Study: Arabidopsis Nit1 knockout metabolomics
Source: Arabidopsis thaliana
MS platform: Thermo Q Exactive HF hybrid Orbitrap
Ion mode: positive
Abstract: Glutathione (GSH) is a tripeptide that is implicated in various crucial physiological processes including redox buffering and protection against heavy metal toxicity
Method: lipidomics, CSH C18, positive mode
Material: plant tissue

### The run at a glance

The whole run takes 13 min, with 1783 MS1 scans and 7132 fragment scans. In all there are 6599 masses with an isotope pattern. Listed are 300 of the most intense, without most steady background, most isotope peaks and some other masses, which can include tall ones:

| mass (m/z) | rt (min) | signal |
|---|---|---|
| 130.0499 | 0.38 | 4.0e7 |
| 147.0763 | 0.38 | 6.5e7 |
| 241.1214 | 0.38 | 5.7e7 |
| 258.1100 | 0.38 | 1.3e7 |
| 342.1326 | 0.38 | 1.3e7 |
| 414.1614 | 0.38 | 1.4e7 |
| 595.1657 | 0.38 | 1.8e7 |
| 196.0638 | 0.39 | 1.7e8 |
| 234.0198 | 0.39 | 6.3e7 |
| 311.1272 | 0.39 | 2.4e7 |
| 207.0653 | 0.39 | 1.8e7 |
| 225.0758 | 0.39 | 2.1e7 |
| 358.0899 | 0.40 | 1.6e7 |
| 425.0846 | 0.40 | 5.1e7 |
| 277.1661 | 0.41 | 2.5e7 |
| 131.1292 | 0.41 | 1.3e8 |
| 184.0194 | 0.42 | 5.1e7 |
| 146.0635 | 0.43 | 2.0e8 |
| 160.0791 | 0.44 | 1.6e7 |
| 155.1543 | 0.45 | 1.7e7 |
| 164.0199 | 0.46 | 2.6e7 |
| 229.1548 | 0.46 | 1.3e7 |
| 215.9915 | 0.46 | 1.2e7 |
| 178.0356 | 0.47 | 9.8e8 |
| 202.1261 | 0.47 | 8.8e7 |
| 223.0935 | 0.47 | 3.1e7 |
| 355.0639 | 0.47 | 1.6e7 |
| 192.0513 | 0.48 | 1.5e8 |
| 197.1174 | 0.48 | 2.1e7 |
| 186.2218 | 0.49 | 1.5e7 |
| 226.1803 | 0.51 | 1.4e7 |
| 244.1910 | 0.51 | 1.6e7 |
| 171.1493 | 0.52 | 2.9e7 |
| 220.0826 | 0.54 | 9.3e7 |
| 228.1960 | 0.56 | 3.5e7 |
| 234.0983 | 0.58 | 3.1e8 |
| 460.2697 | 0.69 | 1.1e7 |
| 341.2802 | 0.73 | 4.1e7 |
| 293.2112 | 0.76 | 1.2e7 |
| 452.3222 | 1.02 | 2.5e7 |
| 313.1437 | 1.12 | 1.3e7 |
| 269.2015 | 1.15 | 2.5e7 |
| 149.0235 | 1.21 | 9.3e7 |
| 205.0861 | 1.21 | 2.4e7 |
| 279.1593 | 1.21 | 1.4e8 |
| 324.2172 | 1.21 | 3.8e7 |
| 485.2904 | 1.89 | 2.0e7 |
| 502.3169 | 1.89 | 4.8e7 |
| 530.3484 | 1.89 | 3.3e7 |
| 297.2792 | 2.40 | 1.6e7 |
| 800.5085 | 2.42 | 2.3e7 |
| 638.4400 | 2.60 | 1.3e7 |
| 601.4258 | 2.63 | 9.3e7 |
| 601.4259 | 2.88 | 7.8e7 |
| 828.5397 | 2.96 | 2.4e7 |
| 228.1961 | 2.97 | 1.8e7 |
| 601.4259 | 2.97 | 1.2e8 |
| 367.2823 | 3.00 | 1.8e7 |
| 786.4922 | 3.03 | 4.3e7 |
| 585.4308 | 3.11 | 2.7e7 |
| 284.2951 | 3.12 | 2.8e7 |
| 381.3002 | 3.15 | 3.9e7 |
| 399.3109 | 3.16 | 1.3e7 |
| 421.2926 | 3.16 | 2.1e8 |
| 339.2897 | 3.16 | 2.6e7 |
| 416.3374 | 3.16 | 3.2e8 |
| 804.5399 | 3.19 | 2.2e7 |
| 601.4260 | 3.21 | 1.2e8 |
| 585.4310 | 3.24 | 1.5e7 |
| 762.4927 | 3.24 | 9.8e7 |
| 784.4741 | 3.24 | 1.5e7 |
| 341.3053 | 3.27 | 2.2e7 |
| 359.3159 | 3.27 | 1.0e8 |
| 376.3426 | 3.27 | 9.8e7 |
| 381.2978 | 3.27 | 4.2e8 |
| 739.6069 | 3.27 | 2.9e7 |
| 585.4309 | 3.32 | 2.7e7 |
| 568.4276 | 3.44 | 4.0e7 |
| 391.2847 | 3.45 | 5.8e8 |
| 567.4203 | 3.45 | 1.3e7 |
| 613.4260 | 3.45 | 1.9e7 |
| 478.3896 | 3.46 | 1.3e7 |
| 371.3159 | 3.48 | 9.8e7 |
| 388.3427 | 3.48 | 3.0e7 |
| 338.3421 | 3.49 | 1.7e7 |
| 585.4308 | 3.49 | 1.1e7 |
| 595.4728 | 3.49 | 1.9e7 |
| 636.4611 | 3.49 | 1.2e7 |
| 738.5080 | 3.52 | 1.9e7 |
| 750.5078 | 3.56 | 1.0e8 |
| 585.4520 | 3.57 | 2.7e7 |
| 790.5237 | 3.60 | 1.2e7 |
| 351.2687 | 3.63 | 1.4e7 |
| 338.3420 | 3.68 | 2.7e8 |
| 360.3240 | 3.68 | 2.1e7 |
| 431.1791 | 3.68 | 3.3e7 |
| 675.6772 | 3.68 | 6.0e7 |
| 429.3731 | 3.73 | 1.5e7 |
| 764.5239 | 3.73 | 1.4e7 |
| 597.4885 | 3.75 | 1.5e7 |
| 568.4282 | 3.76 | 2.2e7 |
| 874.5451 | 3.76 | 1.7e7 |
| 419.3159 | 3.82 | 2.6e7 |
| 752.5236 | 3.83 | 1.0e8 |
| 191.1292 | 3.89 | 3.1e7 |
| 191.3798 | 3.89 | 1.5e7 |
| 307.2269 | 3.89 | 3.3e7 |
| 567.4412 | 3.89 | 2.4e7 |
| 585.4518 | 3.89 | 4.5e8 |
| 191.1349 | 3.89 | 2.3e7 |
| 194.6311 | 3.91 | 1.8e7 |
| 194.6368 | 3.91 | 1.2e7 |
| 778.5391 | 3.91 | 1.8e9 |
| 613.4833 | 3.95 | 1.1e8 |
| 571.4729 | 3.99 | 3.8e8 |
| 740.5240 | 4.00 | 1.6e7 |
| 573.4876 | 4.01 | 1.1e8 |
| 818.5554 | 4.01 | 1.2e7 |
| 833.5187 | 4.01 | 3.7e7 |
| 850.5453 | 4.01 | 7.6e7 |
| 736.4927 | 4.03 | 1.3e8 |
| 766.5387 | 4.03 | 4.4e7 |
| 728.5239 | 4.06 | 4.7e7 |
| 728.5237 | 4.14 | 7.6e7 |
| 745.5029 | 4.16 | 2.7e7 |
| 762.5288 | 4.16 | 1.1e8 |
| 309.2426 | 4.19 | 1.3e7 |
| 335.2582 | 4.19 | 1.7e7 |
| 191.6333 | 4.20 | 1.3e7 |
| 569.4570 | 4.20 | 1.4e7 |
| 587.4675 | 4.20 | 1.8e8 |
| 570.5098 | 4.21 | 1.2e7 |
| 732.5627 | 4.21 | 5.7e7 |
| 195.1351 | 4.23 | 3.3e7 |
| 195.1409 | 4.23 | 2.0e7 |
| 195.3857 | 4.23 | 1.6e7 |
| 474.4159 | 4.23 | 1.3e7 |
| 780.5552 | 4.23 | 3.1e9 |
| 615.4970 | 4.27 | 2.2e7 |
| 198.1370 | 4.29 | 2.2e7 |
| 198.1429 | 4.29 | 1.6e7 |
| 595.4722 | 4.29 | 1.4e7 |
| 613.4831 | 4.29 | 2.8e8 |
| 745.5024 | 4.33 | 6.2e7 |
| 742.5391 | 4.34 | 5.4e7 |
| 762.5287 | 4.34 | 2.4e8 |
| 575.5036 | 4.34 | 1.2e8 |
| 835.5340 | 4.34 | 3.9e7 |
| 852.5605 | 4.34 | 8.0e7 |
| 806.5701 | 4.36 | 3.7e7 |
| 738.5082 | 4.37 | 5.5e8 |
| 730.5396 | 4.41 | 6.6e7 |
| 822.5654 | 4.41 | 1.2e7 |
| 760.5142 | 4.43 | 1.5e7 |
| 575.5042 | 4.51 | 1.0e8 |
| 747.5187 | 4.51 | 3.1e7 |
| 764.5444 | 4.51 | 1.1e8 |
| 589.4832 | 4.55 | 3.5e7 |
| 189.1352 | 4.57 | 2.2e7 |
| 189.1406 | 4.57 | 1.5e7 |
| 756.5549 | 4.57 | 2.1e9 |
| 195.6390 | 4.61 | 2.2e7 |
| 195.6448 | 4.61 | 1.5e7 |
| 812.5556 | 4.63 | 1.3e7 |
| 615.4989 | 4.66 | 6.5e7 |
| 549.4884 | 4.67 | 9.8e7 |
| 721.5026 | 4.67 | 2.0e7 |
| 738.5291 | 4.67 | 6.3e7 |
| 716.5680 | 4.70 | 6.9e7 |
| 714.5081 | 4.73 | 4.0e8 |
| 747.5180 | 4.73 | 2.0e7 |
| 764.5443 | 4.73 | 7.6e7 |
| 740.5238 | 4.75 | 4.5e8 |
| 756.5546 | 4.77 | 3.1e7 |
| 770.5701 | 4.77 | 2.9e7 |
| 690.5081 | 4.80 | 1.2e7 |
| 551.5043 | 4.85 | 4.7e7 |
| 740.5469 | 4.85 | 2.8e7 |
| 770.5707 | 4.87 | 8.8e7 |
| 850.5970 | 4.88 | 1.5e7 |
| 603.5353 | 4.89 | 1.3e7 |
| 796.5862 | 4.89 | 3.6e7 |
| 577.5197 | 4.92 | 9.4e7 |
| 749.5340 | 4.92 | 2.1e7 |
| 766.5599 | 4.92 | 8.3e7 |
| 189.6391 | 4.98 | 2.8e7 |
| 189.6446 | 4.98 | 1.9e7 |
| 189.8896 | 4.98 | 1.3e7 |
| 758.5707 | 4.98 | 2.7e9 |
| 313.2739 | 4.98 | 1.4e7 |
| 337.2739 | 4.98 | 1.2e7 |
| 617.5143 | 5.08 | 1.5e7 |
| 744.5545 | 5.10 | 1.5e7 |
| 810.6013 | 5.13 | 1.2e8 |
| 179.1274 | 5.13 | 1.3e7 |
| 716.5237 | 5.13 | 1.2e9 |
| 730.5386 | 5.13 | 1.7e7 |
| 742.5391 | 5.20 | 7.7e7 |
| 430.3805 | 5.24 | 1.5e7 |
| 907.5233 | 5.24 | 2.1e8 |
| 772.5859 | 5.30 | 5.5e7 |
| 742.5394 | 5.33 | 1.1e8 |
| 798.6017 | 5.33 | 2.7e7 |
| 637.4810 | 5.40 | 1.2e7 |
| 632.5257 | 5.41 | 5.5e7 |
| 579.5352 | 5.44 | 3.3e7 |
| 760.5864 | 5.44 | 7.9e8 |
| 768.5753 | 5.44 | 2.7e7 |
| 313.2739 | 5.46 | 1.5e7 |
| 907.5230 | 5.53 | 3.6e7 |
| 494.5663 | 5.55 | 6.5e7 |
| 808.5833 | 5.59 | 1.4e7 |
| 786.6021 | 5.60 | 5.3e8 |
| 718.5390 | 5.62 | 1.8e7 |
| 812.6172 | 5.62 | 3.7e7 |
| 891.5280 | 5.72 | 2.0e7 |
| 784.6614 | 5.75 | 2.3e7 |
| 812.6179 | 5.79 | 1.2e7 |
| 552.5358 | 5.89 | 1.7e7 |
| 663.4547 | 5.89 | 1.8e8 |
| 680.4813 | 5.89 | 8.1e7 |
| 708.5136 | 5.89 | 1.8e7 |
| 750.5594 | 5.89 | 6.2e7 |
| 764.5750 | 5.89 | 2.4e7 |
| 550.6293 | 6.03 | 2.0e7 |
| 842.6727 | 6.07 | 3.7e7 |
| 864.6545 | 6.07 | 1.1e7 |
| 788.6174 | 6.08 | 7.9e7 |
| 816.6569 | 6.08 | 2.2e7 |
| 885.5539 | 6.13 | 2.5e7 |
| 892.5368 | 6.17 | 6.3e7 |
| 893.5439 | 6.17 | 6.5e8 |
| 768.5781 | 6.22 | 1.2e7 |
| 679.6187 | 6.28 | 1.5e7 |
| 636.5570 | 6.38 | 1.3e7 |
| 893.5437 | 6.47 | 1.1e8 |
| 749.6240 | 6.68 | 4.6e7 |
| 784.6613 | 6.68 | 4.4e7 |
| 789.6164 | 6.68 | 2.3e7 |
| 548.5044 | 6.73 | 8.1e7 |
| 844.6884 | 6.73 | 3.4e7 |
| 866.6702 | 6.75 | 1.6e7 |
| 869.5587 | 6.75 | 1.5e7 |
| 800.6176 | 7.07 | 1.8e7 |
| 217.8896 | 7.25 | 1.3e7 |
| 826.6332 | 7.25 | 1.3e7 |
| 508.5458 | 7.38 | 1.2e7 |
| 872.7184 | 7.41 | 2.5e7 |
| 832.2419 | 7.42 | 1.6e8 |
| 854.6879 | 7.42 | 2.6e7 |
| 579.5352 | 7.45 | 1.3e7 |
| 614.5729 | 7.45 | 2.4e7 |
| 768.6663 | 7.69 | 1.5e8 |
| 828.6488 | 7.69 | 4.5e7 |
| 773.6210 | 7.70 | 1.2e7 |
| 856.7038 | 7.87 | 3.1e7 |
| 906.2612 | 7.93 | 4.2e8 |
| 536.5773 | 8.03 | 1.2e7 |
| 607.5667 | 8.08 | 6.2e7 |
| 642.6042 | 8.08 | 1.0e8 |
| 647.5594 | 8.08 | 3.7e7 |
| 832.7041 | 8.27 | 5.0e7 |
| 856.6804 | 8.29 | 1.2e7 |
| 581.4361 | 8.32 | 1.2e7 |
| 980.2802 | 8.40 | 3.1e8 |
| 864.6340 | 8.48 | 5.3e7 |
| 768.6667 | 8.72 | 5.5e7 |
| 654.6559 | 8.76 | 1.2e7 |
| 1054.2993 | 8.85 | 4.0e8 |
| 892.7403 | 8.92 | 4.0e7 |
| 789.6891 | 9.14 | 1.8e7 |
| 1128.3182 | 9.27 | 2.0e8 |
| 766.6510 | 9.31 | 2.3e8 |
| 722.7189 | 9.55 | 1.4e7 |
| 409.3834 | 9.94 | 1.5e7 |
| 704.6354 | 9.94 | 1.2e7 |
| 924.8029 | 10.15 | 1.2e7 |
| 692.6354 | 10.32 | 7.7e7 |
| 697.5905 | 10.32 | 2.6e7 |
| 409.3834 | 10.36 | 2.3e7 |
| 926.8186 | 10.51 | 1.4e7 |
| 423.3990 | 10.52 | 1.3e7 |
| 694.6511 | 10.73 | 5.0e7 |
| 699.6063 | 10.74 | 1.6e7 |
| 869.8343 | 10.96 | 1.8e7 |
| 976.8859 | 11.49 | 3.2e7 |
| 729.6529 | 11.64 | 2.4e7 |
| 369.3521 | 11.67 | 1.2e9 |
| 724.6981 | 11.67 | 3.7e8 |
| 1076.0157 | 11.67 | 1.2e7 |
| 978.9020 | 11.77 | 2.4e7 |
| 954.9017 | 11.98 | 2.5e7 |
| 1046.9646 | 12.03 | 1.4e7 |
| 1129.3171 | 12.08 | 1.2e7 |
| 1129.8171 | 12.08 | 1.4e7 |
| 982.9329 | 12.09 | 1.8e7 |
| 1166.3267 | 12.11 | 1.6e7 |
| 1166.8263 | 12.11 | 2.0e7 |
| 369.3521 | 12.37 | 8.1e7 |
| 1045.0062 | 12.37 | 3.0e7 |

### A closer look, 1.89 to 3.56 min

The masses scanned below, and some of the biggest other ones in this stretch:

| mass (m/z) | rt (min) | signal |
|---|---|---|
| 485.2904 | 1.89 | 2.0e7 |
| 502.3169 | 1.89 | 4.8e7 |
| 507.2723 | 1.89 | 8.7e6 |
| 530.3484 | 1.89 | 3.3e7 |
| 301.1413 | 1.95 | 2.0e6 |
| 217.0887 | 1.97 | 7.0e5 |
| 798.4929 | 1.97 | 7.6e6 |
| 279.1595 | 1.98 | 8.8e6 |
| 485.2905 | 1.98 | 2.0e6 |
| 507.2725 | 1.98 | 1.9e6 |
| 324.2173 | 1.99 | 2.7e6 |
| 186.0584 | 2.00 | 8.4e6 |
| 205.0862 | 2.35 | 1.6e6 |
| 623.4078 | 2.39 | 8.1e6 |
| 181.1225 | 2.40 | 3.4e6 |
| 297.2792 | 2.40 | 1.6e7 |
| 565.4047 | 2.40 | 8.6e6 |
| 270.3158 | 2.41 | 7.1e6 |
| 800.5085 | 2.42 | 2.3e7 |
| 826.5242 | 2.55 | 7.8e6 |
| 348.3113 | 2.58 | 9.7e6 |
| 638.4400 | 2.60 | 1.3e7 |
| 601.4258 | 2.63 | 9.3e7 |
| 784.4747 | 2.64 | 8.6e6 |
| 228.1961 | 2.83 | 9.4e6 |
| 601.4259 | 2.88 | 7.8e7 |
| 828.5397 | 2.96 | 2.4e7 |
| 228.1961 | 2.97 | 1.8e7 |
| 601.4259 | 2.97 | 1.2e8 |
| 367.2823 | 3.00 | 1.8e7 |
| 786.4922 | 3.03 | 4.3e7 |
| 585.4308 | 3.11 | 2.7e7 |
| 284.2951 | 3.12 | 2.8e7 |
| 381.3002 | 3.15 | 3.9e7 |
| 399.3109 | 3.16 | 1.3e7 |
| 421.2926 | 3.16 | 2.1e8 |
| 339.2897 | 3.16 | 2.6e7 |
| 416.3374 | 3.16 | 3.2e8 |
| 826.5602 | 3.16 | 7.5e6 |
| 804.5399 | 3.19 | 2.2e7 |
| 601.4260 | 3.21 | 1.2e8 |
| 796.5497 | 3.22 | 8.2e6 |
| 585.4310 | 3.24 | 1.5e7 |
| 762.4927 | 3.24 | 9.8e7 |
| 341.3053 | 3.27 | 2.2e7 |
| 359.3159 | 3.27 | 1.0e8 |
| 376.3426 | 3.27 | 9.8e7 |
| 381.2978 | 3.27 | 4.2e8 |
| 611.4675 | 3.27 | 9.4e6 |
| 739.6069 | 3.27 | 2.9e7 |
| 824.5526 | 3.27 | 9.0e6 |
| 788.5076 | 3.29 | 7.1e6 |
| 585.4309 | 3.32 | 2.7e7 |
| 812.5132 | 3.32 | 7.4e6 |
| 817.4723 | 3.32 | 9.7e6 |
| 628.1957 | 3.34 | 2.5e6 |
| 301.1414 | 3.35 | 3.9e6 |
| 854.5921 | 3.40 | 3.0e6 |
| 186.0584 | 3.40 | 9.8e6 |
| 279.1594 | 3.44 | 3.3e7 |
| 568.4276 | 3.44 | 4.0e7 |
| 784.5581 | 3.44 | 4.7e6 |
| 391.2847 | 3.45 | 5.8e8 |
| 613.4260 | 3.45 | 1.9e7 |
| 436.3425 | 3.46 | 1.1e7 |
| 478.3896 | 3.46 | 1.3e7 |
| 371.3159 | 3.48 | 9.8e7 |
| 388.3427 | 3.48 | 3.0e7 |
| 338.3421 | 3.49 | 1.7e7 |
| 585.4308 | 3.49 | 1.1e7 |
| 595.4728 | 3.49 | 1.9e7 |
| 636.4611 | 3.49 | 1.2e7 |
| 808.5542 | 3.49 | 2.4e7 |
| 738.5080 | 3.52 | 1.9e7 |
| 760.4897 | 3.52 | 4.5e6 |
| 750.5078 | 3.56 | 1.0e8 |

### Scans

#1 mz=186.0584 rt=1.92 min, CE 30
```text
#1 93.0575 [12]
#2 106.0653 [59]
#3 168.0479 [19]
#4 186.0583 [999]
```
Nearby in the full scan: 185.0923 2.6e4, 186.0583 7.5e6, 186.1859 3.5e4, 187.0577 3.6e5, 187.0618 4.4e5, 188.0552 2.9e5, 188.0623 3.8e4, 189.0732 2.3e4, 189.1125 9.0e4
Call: Tentative composition C8H12NO2S+. The call may need more than this one scan.
Peaks:
93.0575 C6H7N+•
106.0653 C7H8N+
168.0479 C8H10NOS+
186.0583 C8H12NO2S+ (precursor)

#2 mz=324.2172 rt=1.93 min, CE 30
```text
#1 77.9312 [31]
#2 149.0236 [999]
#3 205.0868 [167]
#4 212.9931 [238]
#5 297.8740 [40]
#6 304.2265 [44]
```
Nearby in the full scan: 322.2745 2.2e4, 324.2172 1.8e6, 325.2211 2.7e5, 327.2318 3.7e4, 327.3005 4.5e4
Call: Likely formula C18H26O4 ([M+NH4]+, ion C18H30NO4+). Class: Benzene and substituted derivatives.
Structure candidates for C18H26O4 [M+NH4]+, most likely first:
1-O-butyl 2-O-hexyl benzene-1,2-dicarboxylate, CCCCCCOC(=O)c1ccccc1C(=O)OCCCC (0.13)
not listed (0.87)
Peaks:
149.0236 C8H5O3+

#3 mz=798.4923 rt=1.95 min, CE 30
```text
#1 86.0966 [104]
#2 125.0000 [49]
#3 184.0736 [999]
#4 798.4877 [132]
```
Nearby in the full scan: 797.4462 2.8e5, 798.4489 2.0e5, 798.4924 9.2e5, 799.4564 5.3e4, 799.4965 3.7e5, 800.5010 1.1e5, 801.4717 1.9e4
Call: Tentative composition C42H73NO11P+. Class: Glycerophospholipids.
Peaks:
86.0966 C5H12N+
125.0000 C2H6O4P+
184.0736 C5H15NO4P+
798.4877 C42H73NO11P+ (precursor)

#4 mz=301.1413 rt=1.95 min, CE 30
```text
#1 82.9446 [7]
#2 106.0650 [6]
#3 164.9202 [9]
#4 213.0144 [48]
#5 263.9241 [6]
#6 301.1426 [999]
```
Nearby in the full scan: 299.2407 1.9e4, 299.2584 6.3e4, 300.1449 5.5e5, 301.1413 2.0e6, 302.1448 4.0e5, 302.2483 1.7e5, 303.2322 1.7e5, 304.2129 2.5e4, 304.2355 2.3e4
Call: Ion formula C16H22NaO4+; adduct and structure open. Another ion of the same compound would help confirm this.

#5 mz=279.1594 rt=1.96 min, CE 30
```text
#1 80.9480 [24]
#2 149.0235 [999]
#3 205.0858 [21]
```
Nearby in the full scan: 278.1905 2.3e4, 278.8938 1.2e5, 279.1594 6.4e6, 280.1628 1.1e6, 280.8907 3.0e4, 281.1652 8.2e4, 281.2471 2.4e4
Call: Tentatively Dibutyl phthalate, CCCCOC(=O)c1ccccc1C(=O)OCCCC or a related isomer (C16H22O4, [M+H]+).
Structure candidates for C16H22O4 [M+H]+, most likely first:
Dibutyl phthalate, CCCCOC(=O)c1ccccc1C(=O)OCCCC (0.48)
Diisobutyl phthalate, CC(C)COC(=O)c1ccccc1C(=O)OCC(C)C (0.06)
Octyl hydrogen phthalate, CCCCCCCCOC(=O)c1ccccc1C(=O)O (0.05)
not listed (0.41)
Peaks:
149.0235 C8H5O3+

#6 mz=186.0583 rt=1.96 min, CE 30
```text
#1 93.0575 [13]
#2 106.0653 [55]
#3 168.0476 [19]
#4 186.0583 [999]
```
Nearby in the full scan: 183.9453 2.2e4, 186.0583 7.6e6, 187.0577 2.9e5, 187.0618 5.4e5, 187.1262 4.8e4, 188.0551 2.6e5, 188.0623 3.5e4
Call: Tentative composition C8H12NO2S+. The call may need more than this one scan.
Peaks:
93.0575 C6H7N+•
106.0653 C7H8N+
168.0476 C8H10NOS+
186.0583 C8H12NO2S+ (precursor)

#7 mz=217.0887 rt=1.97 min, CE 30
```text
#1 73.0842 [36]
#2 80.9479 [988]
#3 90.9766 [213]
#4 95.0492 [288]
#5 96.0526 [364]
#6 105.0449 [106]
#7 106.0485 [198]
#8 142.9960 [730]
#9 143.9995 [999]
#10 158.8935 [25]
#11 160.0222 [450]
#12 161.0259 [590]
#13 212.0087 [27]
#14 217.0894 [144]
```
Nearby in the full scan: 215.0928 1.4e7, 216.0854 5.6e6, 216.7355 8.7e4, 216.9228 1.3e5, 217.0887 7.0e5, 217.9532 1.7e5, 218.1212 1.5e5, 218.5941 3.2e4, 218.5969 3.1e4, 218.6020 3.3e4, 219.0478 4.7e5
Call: Precursor loses C4H8 to 161.0259. By mass alone: 95.0492 C6H7O+. Formula: undetermined. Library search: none.

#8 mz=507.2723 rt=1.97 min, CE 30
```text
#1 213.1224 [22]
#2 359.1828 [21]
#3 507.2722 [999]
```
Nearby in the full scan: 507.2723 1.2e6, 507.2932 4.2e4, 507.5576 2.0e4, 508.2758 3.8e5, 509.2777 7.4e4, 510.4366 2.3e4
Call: Ion formula C29H40NaO6+; adduct and structure open. A better scan would help confirm this.

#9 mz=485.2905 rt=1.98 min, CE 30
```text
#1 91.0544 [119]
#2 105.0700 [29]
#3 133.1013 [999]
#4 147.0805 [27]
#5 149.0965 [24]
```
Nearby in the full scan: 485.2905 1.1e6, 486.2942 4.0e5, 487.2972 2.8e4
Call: C29H40O6, [M+H]+: CCCc1ccc(C2OC(C(O)CO)C3OC(c4ccc(CCC)cc4)OC(CCC)C3O2)cc1 or an isomer (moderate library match).
Peaks:
91.0544 C7H7+
105.0700 C8H9+
133.1013 C10H13+
147.0805 C10H11O+
149.0965 C10H13O+

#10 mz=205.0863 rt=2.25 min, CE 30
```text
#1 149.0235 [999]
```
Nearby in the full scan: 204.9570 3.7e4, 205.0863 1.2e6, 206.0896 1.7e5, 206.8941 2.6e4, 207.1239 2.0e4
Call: Ion formula C12H13O3+; adduct and structure open. Possibly formed in the source.
Peaks:
149.0235 C8H5O3+

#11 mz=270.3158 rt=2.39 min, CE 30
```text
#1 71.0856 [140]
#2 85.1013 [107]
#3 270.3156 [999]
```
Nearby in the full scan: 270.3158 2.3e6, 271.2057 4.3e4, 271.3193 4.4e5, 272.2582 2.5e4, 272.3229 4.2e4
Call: Ion formula C18H40N+; adduct and structure open. Class: Organonitrogen compounds.
Peaks:
71.0856 C5H11+
85.1013 C6H13+
270.3156 C18H40N+ (precursor)

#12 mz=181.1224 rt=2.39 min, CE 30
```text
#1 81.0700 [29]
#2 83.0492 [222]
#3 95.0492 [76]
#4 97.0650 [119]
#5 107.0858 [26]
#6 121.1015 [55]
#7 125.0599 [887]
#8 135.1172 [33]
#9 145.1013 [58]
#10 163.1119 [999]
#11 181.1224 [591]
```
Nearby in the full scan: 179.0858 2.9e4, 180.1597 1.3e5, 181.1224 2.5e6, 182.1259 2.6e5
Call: Ion formula C11H17O2+; adduct and structure open.
Peaks:
83.0492 C5H7O+
95.0492 C6H7O+
97.0650 C6H9O+
121.1015 C9H13+
125.0599 C7H9O2+
145.1013 C11H13+
163.1119 C11H15O+
181.1224 C11H17O2+ (precursor)

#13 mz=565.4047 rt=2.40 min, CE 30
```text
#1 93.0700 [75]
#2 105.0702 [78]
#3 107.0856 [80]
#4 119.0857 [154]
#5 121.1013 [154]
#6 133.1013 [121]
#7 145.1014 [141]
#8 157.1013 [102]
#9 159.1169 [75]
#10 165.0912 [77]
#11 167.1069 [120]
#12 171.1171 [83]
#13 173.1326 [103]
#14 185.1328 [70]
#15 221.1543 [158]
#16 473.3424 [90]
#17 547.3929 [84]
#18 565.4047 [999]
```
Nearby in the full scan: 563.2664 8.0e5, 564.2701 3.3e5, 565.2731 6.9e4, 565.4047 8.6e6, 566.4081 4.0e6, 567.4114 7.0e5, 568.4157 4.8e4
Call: Ion formula C40H53O2+; adduct and structure open. Class: Prenol lipids.
Peaks:
93.0700 C7H9+
105.0702 C8H9+
107.0856 C8H11+
119.0857 C9H11+
121.1013 C9H13+
133.1013 C10H13+
145.1014 C11H13+
157.1013 C12H13+
159.1169 C12H15+
165.0912 C10H13O2+
167.1069 C10H15O2+
171.1171 C13H15+
173.1326 C13H17+
185.1328 C14H17+
221.1543 C14H21O2+
473.3424 C33H45O2+
547.3929 C40H51O+
565.4047 C40H53O2+ (precursor)

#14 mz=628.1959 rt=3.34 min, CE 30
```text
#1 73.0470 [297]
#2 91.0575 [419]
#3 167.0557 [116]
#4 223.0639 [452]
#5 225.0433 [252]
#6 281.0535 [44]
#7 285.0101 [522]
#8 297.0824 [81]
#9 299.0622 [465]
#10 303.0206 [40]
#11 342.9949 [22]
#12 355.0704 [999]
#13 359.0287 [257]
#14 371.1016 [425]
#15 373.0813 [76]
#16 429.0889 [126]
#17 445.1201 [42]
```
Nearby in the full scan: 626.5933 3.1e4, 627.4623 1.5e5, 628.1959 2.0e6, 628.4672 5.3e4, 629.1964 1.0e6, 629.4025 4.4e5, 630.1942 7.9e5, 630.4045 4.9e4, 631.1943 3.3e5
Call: Reads as siloxane background ion.

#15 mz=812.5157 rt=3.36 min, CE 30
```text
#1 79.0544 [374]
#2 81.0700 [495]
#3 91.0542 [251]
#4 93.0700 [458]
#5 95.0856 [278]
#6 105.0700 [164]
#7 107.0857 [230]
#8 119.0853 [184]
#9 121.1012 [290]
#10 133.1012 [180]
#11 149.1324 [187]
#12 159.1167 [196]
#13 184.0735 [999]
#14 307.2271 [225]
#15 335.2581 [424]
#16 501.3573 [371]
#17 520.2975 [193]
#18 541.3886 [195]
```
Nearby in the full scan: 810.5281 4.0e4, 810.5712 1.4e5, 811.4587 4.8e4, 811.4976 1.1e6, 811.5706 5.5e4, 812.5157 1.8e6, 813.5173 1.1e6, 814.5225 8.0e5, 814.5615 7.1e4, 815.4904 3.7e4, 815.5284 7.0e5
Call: By mass alone: 159.1167 C12H15+, 149.1324 C11H17+, 133.1012 C10H13+, 121.1012 C9H13+, 119.0853 C9H11+, 107.0857 C8H11+, 105.0700 C8H9+, 95.0856 C7H11+, 93.0700 C7H9+, 91.0542 C7H7+, 81.0700 C6H9+, 79.0544 C6H7+. Formula: undetermined. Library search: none.

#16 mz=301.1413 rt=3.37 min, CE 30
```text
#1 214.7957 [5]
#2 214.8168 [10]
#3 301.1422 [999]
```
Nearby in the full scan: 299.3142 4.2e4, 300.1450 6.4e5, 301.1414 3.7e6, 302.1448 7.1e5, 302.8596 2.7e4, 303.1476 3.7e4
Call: Ion formula C16H22NaO4+; adduct and structure open. Another ion of the same compound would help confirm this.

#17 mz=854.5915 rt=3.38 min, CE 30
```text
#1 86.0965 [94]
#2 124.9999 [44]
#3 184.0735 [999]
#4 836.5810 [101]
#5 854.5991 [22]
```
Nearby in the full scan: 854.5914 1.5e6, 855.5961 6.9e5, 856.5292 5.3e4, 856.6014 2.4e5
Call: Precursor loses H2O to 836.5810. By mass alone: 86.0965 C5H12N+. Formula: undetermined. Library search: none.

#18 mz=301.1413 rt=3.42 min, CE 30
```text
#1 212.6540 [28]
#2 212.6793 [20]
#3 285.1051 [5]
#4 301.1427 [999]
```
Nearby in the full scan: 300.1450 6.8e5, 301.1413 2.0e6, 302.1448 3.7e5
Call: Ion formula C16H22NaO4+; adduct and structure open. Another ion of the same compound would help confirm this.

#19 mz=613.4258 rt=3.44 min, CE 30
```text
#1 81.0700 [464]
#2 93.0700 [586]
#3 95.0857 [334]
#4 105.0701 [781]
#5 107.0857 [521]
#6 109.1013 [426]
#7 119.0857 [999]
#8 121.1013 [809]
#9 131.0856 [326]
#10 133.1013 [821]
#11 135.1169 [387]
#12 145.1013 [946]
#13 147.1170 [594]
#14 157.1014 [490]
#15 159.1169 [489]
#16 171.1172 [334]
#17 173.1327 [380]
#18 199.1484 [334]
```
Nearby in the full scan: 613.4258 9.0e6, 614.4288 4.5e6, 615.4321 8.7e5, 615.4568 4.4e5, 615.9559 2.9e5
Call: Tentative composition C41H57O4+.
Peaks:
81.0700 C6H9+
93.0700 C7H9+
95.0857 C7H11+
105.0701 C8H9+
107.0857 C8H11+
109.1013 C8H13+
119.0857 C9H11+
121.1013 C9H13+
131.0856 C10H11+
133.1013 C10H13+
135.1169 C10H15+
145.1013 C11H13+
147.1170 C11H15+
157.1014 C12H13+
159.1169 C12H15+
171.1172 C13H15+
173.1327 C13H17+
199.1484 C15H19+

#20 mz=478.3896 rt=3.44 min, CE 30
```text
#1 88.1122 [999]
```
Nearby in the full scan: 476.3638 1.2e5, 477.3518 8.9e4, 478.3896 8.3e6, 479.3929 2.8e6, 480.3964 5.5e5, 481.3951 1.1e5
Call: Tentative composition C29H52NO4+.
Peaks:
88.1122 C5H14N+

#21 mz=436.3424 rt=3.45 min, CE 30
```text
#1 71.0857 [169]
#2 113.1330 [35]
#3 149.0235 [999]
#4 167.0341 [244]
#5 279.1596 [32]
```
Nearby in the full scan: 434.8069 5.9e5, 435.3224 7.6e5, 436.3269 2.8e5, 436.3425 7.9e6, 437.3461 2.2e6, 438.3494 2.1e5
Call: Likely formula C26H42O4 ([M+NH4]+, ion C26H46NO4+). Class: Benzene and substituted derivatives.
Structure candidates for C26H42O4 [M+NH4]+, most likely first:
Dinonyl phthalate, CCCCCCCCCOC(=O)c1ccccc1C(=O)OCCCCCCCCC (0.11)
Octyl decyl phthalate, CCCCCCCCCCOC(=O)c1ccccc1C(=O)OCCCCCCCC (0.05)
1-O-heptyl 2-O-undecyl benzene-1,2-dicarboxylate, CCCCCCCCCCCOC(=O)c1ccccc1C(=O)OCCCCCCC (0.04)
bis(2-ethylheptyl) benzene-1,2-dicarboxylate, CCCCCC(CC)COC(=O)c1ccccc1C(=O)OCC(CC)CCCCC (0.03)
not listed (0.77)
Peaks:
71.0857 C5H11+
149.0235 C8H5O3+
167.0341 C8H7O4+

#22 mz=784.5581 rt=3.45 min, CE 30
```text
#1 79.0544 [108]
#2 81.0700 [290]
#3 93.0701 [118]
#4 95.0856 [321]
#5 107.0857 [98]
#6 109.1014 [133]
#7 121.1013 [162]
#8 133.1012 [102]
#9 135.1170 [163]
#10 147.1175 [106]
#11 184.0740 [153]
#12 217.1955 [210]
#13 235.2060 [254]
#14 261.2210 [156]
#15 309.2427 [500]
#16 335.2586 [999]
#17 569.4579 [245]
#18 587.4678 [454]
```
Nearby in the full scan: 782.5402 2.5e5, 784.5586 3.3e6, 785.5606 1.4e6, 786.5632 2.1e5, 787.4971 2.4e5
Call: By mass alone: 147.1175 C11H15+, 135.1170 C10H15+, 133.1012 C10H13+, 121.1013 C9H13+, 109.1014 C8H13+, 107.0857 C8H11+, 95.0856 C7H11+, 93.0701 C7H9+, 81.0700 C6H9+, 79.0544 C6H7+. Formula: undetermined. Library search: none.

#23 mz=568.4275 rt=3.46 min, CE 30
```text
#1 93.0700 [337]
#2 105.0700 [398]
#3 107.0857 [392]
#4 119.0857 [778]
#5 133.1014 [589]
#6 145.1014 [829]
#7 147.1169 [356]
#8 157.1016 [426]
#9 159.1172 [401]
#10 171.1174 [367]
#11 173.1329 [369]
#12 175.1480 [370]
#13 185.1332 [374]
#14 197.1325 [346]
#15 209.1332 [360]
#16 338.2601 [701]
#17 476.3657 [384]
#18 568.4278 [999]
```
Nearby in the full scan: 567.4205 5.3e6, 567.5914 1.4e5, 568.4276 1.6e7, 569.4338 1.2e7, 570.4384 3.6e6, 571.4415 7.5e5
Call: By mass alone: 173.1329 C13H17+, 171.1174 C13H15+, 159.1172 C12H15+, 157.1016 C12H13+, 147.1169 C11H15+, 145.1014 C11H13+, 133.1014 C10H13+, 119.0857 C9H11+, 107.0857 C8H11+, 105.0700 C8H9+, 93.0700 C7H9+. Ranked ion formulas (unconfirmed): C38H54N3O+ 0.14. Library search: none.

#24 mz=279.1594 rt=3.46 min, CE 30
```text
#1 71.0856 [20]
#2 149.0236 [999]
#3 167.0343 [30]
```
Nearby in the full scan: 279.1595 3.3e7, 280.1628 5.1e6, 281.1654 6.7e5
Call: [M+H]+ of C16H22O4; best candidate, uncertain: MEHP, CCCCC(CC)COC(=O)c1ccccc1C(=O)O. Class: Benzene and substituted derivatives.
Structure candidates for C16H22O4 [M+H]+, most likely first:
MEHP, CCCCC(CC)COC(=O)c1ccccc1C(=O)O (0.66)
Octyl hydrogen phthalate, CCCCCCCCOC(=O)c1ccccc1C(=O)O (0.04)
not listed (0.30)
Peaks:
149.0236 C8H5O3+

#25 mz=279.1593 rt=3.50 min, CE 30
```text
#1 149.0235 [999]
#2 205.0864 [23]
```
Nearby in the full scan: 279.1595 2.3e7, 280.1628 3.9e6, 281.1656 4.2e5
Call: Tentatively Dibutyl phthalate, CCCCOC(=O)c1ccccc1C(=O)OCCCC or a related isomer (C16H22O4, [M+H]+). Class: Benzene and substituted derivatives.
Structure candidates for C16H22O4 [M+H]+, most likely first:
Dibutyl phthalate, CCCCOC(=O)c1ccccc1C(=O)OCCCC (0.48)
Diisobutyl phthalate, CC(C)COC(=O)c1ccccc1C(=O)OCC(C)C (0.07)
Octyl hydrogen phthalate, CCCCCCCCOC(=O)c1ccccc1C(=O)O (0.06)
MEHP, CCCCC(CC)COC(=O)c1ccccc1C(=O)O (0.04)
not listed (0.35)
Peaks:
149.0235 C8H5O3+

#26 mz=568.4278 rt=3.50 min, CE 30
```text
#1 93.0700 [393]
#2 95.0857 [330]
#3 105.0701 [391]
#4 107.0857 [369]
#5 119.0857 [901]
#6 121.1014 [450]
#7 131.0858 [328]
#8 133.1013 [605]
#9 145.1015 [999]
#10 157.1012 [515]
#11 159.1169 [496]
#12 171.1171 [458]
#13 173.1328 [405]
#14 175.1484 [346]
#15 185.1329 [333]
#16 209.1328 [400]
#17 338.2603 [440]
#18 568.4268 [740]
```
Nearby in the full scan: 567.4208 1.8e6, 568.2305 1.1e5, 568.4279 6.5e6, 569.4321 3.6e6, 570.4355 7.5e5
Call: By mass alone: 173.1328 C13H17+, 171.1171 C13H15+, 159.1169 C12H15+, 157.1012 C12H13+, 145.1015 C11H13+, 133.1013 C10H13+, 131.0858 C10H11+, 121.1014 C9H13+, 119.0857 C9H11+, 107.0857 C8H11+, 105.0701 C8H9+, 95.0857 C7H11+, 93.0700 C7H9+. Ranked ion formulas (unconfirmed): C36H59NO2P+ 0.12. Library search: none.

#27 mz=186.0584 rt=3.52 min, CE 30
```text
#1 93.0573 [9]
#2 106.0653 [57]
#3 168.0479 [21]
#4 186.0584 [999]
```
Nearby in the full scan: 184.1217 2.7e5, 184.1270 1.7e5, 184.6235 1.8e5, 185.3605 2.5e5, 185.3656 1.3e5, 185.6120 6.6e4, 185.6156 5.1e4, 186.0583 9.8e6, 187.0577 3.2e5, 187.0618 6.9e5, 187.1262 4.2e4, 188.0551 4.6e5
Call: Tentative composition C8H12NO2S+. The call may need more than this one scan.
Peaks:
93.0573 C6H7N+•
106.0653 C7H8N+
168.0479 C8H10NOS+
186.0584 C8H12NO2S+ (precursor)

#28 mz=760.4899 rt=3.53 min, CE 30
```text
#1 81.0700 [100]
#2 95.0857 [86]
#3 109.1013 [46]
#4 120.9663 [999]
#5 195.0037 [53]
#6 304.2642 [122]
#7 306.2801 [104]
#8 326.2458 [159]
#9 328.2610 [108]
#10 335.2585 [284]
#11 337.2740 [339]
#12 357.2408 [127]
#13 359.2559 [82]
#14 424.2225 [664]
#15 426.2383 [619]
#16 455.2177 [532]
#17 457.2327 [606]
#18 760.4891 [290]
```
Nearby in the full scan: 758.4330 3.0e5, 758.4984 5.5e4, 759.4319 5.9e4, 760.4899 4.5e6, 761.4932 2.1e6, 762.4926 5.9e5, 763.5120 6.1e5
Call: Ion formula C41H72NNaO8P+; adduct and structure open. Class: Glycerophospholipids.
Peaks:
81.0700 C6H9+
95.0857 C7H11+
109.1013 C8H13+
195.0037 C3H9NaO6P+
304.2642 C20H34NO+
306.2801 C20H36NO+
328.2610 C20H35NNaO+
335.2585 C21H35O3+
337.2740 C21H37O3+
359.2559 C21H36NaO3+
424.2225 C20H36NNaO5P+
426.2383 C20H38NNaO5P+
455.2177 C21H37NaO7P+
457.2327 C21H39NaO7P+
760.4891 C41H72NNaO8P+ (precursor)

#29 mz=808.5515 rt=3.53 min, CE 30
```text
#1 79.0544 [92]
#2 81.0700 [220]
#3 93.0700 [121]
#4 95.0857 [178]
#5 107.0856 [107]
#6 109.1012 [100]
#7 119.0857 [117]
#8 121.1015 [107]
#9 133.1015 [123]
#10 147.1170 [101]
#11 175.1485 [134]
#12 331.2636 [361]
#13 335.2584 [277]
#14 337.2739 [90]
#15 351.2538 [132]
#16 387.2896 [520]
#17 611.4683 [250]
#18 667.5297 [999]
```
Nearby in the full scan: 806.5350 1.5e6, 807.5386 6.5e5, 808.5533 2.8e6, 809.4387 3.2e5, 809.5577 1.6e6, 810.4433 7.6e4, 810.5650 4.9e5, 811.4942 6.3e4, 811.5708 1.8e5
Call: Tentative composition C45H79NO9P+. Class: Glycerophospholipids.
Peaks:
79.0544 C6H7+
81.0700 C6H9+
93.0700 C7H9+
95.0857 C7H11+
107.0856 C8H11+
109.1012 C8H13+
119.0857 C9H11+
121.1015 C9H13+
133.1015 C10H13+
147.1170 C11H15+
175.1485 C13H19+
331.2636 C22H35O2+
335.2584 C21H35O3+
337.2739 C21H37O3+
351.2538 C21H35O4+
387.2896 C25H39O3+
611.4683 C39H63O5+
667.5297 C43H71O5+

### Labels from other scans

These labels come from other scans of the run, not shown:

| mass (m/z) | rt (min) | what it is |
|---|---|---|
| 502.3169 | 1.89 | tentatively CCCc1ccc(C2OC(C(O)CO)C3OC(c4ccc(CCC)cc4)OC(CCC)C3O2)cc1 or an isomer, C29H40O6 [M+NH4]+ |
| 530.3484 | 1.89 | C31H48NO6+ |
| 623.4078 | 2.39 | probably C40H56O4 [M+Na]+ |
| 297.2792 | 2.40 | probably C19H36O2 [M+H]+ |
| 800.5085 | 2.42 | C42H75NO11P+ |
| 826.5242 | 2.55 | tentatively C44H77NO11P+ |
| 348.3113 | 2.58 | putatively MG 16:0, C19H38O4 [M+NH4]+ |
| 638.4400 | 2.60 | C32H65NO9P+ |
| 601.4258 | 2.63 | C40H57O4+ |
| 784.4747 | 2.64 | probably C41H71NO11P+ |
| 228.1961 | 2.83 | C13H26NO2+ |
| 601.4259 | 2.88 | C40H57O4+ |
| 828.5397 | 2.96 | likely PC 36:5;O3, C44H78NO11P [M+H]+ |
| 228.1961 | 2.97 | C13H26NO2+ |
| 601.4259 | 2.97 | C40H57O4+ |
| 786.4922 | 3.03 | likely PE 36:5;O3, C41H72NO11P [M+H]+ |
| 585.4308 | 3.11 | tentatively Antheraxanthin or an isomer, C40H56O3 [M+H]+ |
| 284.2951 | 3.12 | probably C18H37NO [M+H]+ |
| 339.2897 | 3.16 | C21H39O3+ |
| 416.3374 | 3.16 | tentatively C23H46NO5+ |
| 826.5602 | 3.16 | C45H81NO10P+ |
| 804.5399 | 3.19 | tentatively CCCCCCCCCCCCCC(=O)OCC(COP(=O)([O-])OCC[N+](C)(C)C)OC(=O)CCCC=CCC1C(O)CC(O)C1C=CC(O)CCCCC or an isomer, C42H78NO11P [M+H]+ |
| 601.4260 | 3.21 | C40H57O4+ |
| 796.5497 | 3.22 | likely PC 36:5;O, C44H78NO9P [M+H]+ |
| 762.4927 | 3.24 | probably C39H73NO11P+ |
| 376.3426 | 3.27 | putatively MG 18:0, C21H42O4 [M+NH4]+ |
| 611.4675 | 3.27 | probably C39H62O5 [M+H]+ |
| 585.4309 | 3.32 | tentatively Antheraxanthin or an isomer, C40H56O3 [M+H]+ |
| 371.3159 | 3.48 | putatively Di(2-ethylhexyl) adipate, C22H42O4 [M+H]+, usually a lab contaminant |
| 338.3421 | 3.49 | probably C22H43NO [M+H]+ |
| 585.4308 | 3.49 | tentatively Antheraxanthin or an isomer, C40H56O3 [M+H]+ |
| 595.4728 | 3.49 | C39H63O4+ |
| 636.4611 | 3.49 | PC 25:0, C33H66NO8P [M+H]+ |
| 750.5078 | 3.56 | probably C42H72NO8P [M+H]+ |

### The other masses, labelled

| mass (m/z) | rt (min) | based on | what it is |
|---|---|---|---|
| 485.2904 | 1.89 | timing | probably [M+H]+ of the molecule that gives 502.3169 (C29H40O6) |
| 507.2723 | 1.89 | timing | probably [M+Na]+ of the molecule that gives 502.3169 (C29H40O6) |
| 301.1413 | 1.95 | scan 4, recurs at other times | probably C16H22NaO4+ (perhaps background, or a peak's tail) |
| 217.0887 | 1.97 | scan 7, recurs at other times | no label (perhaps background, or a peak's tail) |
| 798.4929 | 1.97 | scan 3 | tentatively C42H73NO11P+ |
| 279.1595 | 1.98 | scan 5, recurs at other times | tentatively Dibutyl phthalate or an isomer, C16H22O4 [M+H]+, usually a lab contaminant (perhaps background, or a peak's tail) |
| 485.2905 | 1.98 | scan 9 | tentatively CCCc1ccc(C2OC(C(O)CO)C3OC(c4ccc(CCC)cc4)OC(CCC)C3O2)cc1 or an isomer, C29H40O6 [M+H]+ |
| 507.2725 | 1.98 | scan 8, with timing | probably [M+Na]+ of the molecule that gives 485.2905 (C29H40O6) |
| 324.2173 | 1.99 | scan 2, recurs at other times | probably C18H26O4 [M+NH4]+ (perhaps background, or a peak's tail) |
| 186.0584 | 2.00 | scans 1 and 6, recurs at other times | tentatively C8H12NO2S+ (perhaps background, or a peak's tail) |
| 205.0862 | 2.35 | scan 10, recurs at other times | C12H13O3+ (perhaps background, or a peak's tail) |
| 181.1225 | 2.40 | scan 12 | C11H17O2+ |
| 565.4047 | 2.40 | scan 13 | C40H53O2+ |
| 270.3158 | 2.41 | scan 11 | C18H40N+ |
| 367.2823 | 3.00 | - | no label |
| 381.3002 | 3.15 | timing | probably [M+H-H2O]+ of the molecule that gives 416.3374 (tentatively C23H42O5) |
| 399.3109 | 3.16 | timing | probably [M+H]+ of the molecule that gives 416.3374 (tentatively C23H42O5) |
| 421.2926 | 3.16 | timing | probably [M+Na]+ of the molecule that gives 416.3374 (tentatively C23H42O5) |
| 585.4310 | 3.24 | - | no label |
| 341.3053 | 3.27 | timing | probably [M+H-H2O]+ of the molecule that gives 376.3426 (putatively MG 18:0) |
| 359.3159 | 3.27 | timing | probably [M+H]+ of the molecule that gives 376.3426 (putatively MG 18:0) |
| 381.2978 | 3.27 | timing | probably [M+Na]+ of the molecule that gives 376.3426 (putatively MG 18:0) |
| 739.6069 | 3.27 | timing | probably [2M+Na]+ of the molecule that gives 376.3426 (putatively MG 18:0) |
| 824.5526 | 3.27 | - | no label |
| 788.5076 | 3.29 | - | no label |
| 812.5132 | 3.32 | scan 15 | no label |
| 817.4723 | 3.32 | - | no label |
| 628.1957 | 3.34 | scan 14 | probably a siloxane background ion |
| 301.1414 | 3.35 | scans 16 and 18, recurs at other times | probably C16H22NaO4+ (perhaps background, or a peak's tail) |
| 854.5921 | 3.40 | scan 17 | no label |
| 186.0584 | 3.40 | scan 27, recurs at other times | tentatively C8H12NO2S+ (perhaps background, or a peak's tail) |
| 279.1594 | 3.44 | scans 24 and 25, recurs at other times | tentatively MEHP, C16H22O4 [M+H]+, usually a lab contaminant (perhaps background, or a peak's tail) |
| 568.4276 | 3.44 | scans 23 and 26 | no label |
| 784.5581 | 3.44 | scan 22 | no label |
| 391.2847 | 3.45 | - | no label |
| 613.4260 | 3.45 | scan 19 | tentatively C41H57O4+ |
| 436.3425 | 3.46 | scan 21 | probably C26H42O4 [M+NH4]+ |
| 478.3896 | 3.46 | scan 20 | tentatively C29H52NO4+ |
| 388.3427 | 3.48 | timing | probably [M+NH4]+ of the molecule that gives 371.3159 (putatively Di(2-ethylhexyl) adipate), usually a lab contaminant |
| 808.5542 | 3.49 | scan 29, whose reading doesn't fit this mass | no label |
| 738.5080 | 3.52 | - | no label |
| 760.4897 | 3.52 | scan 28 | C41H72NNaO8P+ |

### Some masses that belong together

- At 1.89 min, 3 masses probably come from one molecule, tentatively CCCc1ccc(C2OC(C(O)CO)C3OC(c4ccc(CCC)cc4)OC(CCC)C3O2)cc1 or an isomer (C29H40O6): 502.3169 [M+NH4]+, 485.2904 [M+H]+ and 507.2723 [M+Na]+.
- At 1.98 min, 2 masses probably come from one molecule, tentatively CCCc1ccc(C2OC(C(O)CO)C3OC(c4ccc(CCC)cc4)OC(CCC)C3O2)cc1 or an isomer (C29H40O6): 485.2905 [M+H]+ and 507.2725 [M+Na]+.
- At 3.16 min, 4 masses probably come from one molecule, C23H42O5: 416.3374 [M+NH4]+, 399.3109 [M+H]+, 421.2926 [M+Na]+ and 381.3002 [M+H-H2O]+.
- At 3.27 min, 5 masses probably come from one molecule, putatively MG 18:0 (C21H42O4): 376.3426 [M+NH4]+, 359.3159 [M+H]+, 381.2978 [M+Na]+, 341.3053 [M+H-H2O]+ and 739.6069 [2M+Na]+.
- At 3.48 min, 2 masses probably come from one molecule, putatively Di(2-ethylhexyl) adipate (C22H42O4), usually a lab contaminant: 371.3159 [M+H]+ and 388.3427 [M+NH4]+.